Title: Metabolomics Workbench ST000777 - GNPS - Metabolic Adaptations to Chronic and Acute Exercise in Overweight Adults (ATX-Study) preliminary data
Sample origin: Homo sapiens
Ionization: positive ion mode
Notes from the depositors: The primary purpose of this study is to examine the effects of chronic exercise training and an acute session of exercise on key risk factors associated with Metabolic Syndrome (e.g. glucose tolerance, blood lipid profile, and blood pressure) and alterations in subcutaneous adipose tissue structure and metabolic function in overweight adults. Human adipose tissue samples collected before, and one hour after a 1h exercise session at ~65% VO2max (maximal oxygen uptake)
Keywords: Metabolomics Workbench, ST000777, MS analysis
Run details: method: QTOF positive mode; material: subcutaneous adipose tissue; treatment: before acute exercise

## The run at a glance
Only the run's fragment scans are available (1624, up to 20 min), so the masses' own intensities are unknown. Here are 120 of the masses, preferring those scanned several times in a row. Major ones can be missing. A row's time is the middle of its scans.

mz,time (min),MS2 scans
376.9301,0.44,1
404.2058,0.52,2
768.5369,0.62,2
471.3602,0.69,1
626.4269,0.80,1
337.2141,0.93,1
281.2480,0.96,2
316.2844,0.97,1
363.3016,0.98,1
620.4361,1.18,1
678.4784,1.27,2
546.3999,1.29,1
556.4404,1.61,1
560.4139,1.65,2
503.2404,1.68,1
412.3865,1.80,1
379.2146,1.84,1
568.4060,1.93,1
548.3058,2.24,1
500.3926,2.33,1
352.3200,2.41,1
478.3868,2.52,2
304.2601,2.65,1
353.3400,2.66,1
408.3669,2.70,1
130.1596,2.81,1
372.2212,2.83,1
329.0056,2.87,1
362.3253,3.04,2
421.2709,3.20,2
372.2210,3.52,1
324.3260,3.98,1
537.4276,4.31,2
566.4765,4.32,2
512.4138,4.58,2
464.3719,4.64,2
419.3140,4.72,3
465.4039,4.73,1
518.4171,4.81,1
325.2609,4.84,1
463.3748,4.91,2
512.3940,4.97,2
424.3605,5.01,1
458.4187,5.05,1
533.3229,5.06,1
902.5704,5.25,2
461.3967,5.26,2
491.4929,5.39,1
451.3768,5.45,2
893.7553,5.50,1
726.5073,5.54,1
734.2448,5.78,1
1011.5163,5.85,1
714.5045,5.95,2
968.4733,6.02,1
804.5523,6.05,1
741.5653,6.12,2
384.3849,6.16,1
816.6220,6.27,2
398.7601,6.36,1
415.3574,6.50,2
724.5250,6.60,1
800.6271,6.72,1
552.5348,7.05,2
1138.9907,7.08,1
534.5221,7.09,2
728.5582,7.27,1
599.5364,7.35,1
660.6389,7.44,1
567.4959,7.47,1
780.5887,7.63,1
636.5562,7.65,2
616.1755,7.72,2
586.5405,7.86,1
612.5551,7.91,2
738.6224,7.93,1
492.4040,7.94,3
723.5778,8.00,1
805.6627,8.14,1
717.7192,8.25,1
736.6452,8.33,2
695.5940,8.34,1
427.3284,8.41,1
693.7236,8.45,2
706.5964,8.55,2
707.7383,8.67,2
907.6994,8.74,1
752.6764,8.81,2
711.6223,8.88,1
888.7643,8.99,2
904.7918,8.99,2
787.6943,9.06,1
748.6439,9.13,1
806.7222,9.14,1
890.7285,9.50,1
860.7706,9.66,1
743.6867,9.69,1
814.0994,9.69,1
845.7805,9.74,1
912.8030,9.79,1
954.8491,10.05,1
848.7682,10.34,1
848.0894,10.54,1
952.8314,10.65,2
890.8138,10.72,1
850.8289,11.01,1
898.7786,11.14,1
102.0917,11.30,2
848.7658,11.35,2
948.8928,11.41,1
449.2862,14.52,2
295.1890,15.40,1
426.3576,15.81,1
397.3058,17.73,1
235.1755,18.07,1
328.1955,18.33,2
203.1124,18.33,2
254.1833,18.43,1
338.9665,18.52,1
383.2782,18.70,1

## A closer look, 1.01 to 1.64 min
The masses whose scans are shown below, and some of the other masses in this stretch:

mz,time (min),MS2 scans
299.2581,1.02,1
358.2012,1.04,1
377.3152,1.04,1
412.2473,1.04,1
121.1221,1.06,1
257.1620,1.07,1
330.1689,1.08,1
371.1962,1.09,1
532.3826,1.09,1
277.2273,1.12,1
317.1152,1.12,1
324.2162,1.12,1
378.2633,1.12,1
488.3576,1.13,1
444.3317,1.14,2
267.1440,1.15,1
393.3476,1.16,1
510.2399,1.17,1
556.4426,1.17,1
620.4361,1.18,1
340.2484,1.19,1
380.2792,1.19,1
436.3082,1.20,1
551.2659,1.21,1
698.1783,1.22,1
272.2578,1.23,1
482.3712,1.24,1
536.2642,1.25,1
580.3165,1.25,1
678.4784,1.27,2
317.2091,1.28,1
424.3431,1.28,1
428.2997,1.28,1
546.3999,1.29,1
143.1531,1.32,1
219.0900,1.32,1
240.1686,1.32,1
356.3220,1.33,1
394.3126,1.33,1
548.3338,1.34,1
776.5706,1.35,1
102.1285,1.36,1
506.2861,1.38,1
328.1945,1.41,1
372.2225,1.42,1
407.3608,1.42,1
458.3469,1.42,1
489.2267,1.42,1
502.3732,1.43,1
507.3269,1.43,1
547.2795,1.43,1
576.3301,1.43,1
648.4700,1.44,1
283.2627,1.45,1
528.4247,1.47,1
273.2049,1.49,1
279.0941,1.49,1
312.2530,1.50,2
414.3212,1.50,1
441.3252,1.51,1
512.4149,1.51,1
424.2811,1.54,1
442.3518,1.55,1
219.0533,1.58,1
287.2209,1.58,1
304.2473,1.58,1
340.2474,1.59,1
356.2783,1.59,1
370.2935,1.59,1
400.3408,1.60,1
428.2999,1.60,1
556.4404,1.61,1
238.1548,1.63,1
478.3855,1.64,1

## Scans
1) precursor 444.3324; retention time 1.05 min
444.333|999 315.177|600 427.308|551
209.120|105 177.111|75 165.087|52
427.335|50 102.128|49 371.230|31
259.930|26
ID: Composition C24H46NO6+; not identified further.
Assigned peaks:
444.333 C24H46NO6+ (precursor)
427.308 C24H43O6+ loss of NH3

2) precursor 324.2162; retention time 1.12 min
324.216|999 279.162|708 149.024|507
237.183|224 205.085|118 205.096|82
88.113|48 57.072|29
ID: Composition C18H30NO4+; not identified further. This scan alone may not settle the call.

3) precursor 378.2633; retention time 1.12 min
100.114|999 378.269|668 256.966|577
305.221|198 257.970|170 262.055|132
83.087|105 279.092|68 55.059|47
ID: Best ion formula, uncertain: C22H36NO4+. This scan alone may not settle the call. Some main peaks are unassigned, so the spectrum may be mixed.

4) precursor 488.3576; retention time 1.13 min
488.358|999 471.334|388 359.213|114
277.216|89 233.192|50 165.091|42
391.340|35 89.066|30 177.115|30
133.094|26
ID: Tentatively CC(C)(C)CC(C)(C)c1ccc(OCCOCCOCCOCCOCCOCCO)cc1 or a related isomer (C26H46O7, [M+NH4]+). Class: Benzene and substituted derivatives.
Ranked candidates for C26H46O7 [M+NH4]+:
CC(C)(C)CC(C)(C)c1ccc(OCCOCCOCCOCCOCCOCCO)cc1 (0.45)
something else (0.55)
Assigned peaks:
488.358 C26H50NO7+ (precursor)
471.334 C26H47O7+ loss of NH3
391.340 C22H47O5+ loss of C4H3NO2
233.192 C16H25O+
165.091 C10H13O2+

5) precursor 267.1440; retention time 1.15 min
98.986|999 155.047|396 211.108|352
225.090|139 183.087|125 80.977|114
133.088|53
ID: Best ion formula, uncertain: C11H23O7+. This ion alone may not settle the call. Some main peaks are unassigned, so the spectrum may be mixed.

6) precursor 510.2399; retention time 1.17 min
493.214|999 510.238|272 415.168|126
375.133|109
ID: Losses from the precursor: NH3 to 493.214. Tentative formulas, best first: C28H36N3O4S+ 0.32; C31H32N3O4+ 0.10. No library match.

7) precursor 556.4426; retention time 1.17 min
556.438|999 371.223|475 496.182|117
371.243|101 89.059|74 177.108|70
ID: Best ion formula, uncertain: C28H62NO9+. This scan alone may not settle the call.

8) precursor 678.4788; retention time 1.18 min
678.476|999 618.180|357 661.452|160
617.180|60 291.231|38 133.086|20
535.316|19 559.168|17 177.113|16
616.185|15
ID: Best ion formula, uncertain: C35H68NO11+.

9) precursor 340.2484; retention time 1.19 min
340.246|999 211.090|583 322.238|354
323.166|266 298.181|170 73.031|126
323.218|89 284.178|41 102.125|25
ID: Best ion formula, uncertain: C19H34NO4+.

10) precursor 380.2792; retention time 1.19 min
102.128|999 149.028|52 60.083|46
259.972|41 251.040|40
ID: Best ion formula, uncertain: C22H38NO4+. This scan alone may not settle the call.
Ranked candidates for C22H38NO4 [M]+:
CCC(C)(C)C(O)(C(=O)OCC[N+](CC)(CC)CC)c1ccc(OC)cc1 (0.14)
something else (0.86)
Assigned peaks:
102.128 C6H16N+

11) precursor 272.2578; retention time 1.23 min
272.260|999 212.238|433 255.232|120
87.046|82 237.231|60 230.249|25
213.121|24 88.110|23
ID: A weak lead: SPB 16:1;O2, C16H33NO2, [M+H]+. This scan alone may not settle the call.
Assigned peaks:
272.260 C16H34NO2+ (precursor)
255.232 C16H31O2+ loss of NH3
230.249 C14H32NO+ loss of C2H2O
212.238 C14H30N+ loss of C2H4O2

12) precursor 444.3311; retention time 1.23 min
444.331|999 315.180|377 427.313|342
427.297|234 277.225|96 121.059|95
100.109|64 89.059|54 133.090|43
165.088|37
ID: Composition C24H46NO6+; not identified further.

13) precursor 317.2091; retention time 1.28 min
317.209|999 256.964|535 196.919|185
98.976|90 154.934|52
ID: Composition C18H30NaO3+; not identified further. This ion alone may not settle the call.

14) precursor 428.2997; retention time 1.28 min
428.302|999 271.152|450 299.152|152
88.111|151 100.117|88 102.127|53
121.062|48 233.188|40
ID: Small ions: 102.127 C6H16N+, 88.111 C5H14N+. No confident formula. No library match.

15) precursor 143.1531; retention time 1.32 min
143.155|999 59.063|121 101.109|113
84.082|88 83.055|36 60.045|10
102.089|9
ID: Composition C8H19N2+; not identified further. This scan alone may not settle the call.

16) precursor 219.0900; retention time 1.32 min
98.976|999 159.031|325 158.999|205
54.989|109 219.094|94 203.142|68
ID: Likely metal adduct ion.

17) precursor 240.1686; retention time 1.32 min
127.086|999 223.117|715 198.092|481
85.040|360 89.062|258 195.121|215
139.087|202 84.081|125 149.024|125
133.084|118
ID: Small ions: 84.081 C5H10N+. No confident formula. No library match.

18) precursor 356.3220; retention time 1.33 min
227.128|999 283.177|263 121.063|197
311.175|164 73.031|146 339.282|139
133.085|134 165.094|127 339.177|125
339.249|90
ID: No confident formula. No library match.

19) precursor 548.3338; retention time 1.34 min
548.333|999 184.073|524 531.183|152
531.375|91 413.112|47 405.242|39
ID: Tentative formulas, best first: C27H51NO8P+ 0.10. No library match.

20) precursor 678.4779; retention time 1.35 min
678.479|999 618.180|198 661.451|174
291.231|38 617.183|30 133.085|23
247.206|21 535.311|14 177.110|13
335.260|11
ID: Composition C35H68NO11+; not identified further.
Assigned peaks:
678.479 C35H68NO11+ (precursor)
661.451 C35H65O11+ loss of NH3
535.311 C26H47O11+
335.260 C21H35O3+
291.231 C19H31O2+
247.206 C17H27O+
133.085 C6H13O3+

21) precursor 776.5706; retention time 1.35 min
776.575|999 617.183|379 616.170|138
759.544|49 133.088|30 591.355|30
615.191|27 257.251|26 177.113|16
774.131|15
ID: Best ion formula, uncertain: C38H82NO14+. This spectrum alone may not be enough to confirm it.

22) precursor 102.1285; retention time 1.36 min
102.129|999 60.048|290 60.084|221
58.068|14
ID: Best ion formula, uncertain: C6H16N+.

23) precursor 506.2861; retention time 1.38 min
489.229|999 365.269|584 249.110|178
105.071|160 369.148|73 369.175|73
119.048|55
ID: Losses from the precursor: C2H8NO4P to 365.269. Small ions: 105.071 C8H9+. No confident formula. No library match.

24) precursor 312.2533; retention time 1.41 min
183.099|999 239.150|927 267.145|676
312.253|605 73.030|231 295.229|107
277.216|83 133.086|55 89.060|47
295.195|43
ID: Composition C18H34NO3+; not identified further.

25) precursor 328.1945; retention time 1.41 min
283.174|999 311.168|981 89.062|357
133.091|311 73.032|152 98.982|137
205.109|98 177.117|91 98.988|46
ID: Losses from the precursor: NH3 to 311.168, CH3NO to 283.174. No confident formula. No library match.

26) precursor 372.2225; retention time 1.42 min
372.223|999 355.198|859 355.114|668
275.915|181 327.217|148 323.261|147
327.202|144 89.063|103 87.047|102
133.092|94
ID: Losses from the precursor: NH3 to 355.198, CH3NO to 327.202. No confident formula. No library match.

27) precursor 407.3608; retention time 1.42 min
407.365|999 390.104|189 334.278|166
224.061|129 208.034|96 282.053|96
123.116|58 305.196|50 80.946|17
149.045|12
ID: Best ion formula, uncertain: C25H47N2O2+.

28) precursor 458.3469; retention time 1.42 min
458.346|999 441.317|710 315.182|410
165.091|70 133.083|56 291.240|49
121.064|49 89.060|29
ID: Ion C25H48NO6+, likely [M+NH4]+ of C25H44O6; structure open.

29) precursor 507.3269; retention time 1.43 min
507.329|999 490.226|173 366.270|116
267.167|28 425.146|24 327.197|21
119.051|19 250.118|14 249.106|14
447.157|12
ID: Best ion formula, uncertain: C27H48NaO7+. This ion alone may not settle the call.

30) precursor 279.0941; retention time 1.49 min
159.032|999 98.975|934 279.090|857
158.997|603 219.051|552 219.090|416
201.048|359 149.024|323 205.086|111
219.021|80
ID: Likely metal adduct ion.

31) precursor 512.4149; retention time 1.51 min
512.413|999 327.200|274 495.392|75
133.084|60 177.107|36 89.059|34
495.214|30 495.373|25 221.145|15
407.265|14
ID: Tentatively Dodecylheptaglycol, CCCCCCCCCCCCOCCOCCOCCOCCOCCOCCOCCO or a related isomer (C26H54O8, [M+NH4]+). This scan alone may not settle the call.
Assigned peaks:
512.413 C26H58NO8+ (precursor)
495.392 C26H55O8+ loss of NH3
327.200 C14H31O8+
89.059 C4H9O2+

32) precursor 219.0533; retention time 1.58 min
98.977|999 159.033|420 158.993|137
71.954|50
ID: Likely metal adduct ion.

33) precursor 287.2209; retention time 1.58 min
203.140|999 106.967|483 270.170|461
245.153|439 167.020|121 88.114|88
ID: Composition C16H31O4+; not identified further. This ion alone may not settle the call.

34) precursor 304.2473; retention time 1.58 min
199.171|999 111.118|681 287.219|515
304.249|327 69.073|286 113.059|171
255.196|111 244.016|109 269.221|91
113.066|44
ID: [M+NH4]+ of C16H30O4, probably 2,2,4-Trimethyl-1,3-pentadienol diisobutyrate, CC(C)C(=O)OCC(C)(C)C(OC(=O)C(C)C)C(C)C. Class: Carboxylic acids and derivatives.
Ranked candidates for C16H30O4 [M+NH4]+:
2,2,4-Trimethyl-1,3-pentadienol diisobutyrate, CC(C)C(=O)OCC(C)(C)C(OC(=O)C(C)C)C(C)C (0.88)
something else (0.12)
Assigned peaks:
304.249 C16H34NO4+ (precursor)
255.196 C15H27O3+
199.171 C12H23O2+
113.059 C6H9O2+
111.118 C8H15+

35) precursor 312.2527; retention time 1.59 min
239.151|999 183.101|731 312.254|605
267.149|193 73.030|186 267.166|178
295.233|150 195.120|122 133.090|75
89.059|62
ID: Composition C18H34NO3+; not identified further. This scan alone may not settle the call.

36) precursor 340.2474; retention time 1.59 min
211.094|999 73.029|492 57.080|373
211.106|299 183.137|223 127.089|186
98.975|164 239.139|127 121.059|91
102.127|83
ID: Small ions: 102.127 C6H16N+, 73.029 C3H5O2+. No confident formula. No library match.

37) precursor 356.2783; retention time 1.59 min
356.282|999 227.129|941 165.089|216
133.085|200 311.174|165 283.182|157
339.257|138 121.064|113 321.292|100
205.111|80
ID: Tentatively CC(C)(C)CC(C)(C)c1ccc(OCCOCCOCCO)cc1 or a related isomer (C20H34O4, [M+NH4]+).
Ranked candidates for C20H34O4 [M+NH4]+:
CC(C)(C)CC(C)(C)c1ccc(OCCOCCOCCO)cc1 (0.41)
something else (0.59)
Assigned peaks:
356.282 C20H38NO4+ (precursor)
227.129 C12H19O4+
121.064 C8H9O+

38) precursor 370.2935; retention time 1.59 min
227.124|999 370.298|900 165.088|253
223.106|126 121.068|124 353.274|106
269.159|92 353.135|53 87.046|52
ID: Best ion formula, uncertain: C21H40NO4+. This spectrum alone may not be enough to confirm it.

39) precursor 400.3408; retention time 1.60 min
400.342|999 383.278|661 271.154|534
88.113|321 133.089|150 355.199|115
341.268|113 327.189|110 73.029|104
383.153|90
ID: Losses from the precursor: C3H9N to 341.268. Small ions: 88.113 C5H14N+, 73.029 C3H5O2+. No confident formula. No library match.

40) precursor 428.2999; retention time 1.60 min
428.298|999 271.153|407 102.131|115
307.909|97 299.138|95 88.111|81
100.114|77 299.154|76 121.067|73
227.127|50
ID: Best ion formula, uncertain: C23H42NO6+. This scan alone may not settle the call.

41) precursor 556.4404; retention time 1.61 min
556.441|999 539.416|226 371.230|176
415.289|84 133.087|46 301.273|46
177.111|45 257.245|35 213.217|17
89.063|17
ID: Tentatively Octaethylene glycol monododecyl ether, CCCCCCCCCCCCOCCOCCOCCOCCOCCOCCOCCOCCO or a related isomer (C28H58O9, [M+NH4]+). Class: Organooxygen compounds.
Assigned peaks:
556.441 C28H62NO9+ (precursor)
539.416 C28H59O9+ loss of NH3
371.230 C16H35O9+
301.273 C18H37O3+
133.087 C6H13O3+

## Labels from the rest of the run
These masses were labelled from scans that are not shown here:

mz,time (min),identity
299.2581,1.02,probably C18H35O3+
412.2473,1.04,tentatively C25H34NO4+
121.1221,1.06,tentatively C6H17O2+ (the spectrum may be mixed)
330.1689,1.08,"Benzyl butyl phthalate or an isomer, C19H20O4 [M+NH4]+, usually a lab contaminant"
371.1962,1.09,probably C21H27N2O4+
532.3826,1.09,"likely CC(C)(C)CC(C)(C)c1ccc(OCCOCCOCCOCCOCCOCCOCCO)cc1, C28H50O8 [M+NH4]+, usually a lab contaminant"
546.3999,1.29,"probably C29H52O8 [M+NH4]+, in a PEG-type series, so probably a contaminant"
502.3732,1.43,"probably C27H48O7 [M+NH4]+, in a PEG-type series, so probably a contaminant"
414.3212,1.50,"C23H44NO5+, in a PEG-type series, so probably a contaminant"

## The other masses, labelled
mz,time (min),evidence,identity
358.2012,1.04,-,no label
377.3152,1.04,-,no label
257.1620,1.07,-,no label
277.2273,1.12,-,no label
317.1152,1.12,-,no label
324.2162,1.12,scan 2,probably C18H30NO4+
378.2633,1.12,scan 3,tentatively C22H36NO4+ (the spectrum may be mixed)
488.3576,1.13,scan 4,"tentatively CC(C)(C)CC(C)(C)c1ccc(OCCOCCOCCOCCOCCOCCO)cc1 or an isomer, C26H46O7 [M+NH4]+, usually a lab contaminant"
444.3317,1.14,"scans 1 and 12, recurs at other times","C24H46NO6+ (perhaps background, or a peak's tail)"
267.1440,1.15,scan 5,tentatively C11H23O7+ (the spectrum may be mixed)
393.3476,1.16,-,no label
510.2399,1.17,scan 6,no label
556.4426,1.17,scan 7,tentatively C28H62NO9+
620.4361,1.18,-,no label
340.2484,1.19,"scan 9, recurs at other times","tentatively C19H34NO4+ (perhaps background, or a peak's tail)"
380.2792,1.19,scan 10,tentatively C22H38NO4+
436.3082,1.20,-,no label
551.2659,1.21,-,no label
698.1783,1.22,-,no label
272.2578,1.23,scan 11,"tentatively SPB 16:1;O2, C16H33NO2 [M+H]+"
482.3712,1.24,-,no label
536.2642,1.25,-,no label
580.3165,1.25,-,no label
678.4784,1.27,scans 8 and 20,tentatively C35H68NO11+
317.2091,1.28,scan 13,probably C18H30NaO3+
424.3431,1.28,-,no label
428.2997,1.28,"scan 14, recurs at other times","no label (perhaps background, or a peak's tail)"
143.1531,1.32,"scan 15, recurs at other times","probably C8H19N2+ (perhaps background, or a peak's tail)"
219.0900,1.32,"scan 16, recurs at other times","probably a metal adduct ion (perhaps background, or a peak's tail)"
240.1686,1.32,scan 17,no label
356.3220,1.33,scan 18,no label
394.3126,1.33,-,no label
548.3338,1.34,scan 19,no label
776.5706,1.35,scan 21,tentatively C38H82NO14+
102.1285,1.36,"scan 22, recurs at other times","tentatively C6H16N+ (perhaps background, or a peak's tail)"
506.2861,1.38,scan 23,no label
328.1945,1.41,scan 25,no label
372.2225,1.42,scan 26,no label
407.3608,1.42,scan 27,tentatively C25H47N2O2+
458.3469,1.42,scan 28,"probably C25H44O6 [M+NH4]+, in a PEG-type series, so probably a contaminant"
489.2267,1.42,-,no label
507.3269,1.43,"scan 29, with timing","probably [M+Na]+ of the molecule that gives 502.3732 (C27H48O7), in a PEG-type series, so probably a contaminant"
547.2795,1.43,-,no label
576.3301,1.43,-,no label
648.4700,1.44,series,"probably an ethoxylated polymer, one of a series 44.026 Da apart in neutral mass"
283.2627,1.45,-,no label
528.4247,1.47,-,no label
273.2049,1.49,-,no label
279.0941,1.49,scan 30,probably a metal adduct ion
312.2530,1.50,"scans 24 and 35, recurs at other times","probably C18H34NO3+ (perhaps background, or a peak's tail)"
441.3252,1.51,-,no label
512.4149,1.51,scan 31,"tentatively Dodecylheptaglycol or an isomer, C26H54O8 [M+NH4]+, usually a lab contaminant"
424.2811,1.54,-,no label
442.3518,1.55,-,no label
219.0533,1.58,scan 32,probably a metal adduct ion
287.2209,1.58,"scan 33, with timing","probably [M+H]+ of the molecule that gives 304.2473 (C16H30O4), usually a lab contaminant"
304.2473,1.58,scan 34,"likely 2,2,4-Trimethyl-1,3-pentadienol diisobutyrate, C16H30O4 [M+NH4]+, usually a lab contaminant"
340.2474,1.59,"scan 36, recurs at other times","no label (perhaps background, or a peak's tail)"
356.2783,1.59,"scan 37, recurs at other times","tentatively CC(C)(C)CC(C)(C)c1ccc(OCCOCCOCCO)cc1 or an isomer, C20H34O4 [M+NH4]+, usually a lab contaminant (perhaps background, or a peak's tail)"
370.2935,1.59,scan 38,"tentatively C21H40NO4+, in a PEG-type series, so probably a contaminant"
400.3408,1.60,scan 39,no label
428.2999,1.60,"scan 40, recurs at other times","tentatively C23H42NO6+ (perhaps background, or a peak's tail)"
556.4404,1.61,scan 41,"tentatively Octaethylene glycol monododecyl ether or an isomer, C28H58O9 [M+NH4]+, usually a lab contaminant"
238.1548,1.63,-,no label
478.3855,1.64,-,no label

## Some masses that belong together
- At 1.43 min, 2 masses probably come from one molecule, C27H48O7, in a PEG-type series, so probably a contaminant: 502.3732 [M+NH4]+ and 507.3269 [M+Na]+.
- At 1.58 min, 2 masses probably come from one molecule, likely 2,2,4-Trimethyl-1,3-pentadienol diisobutyrate (C16H30O4), usually a lab contaminant: 304.2473 [M+NH4]+ and 287.2209 [M+H]+.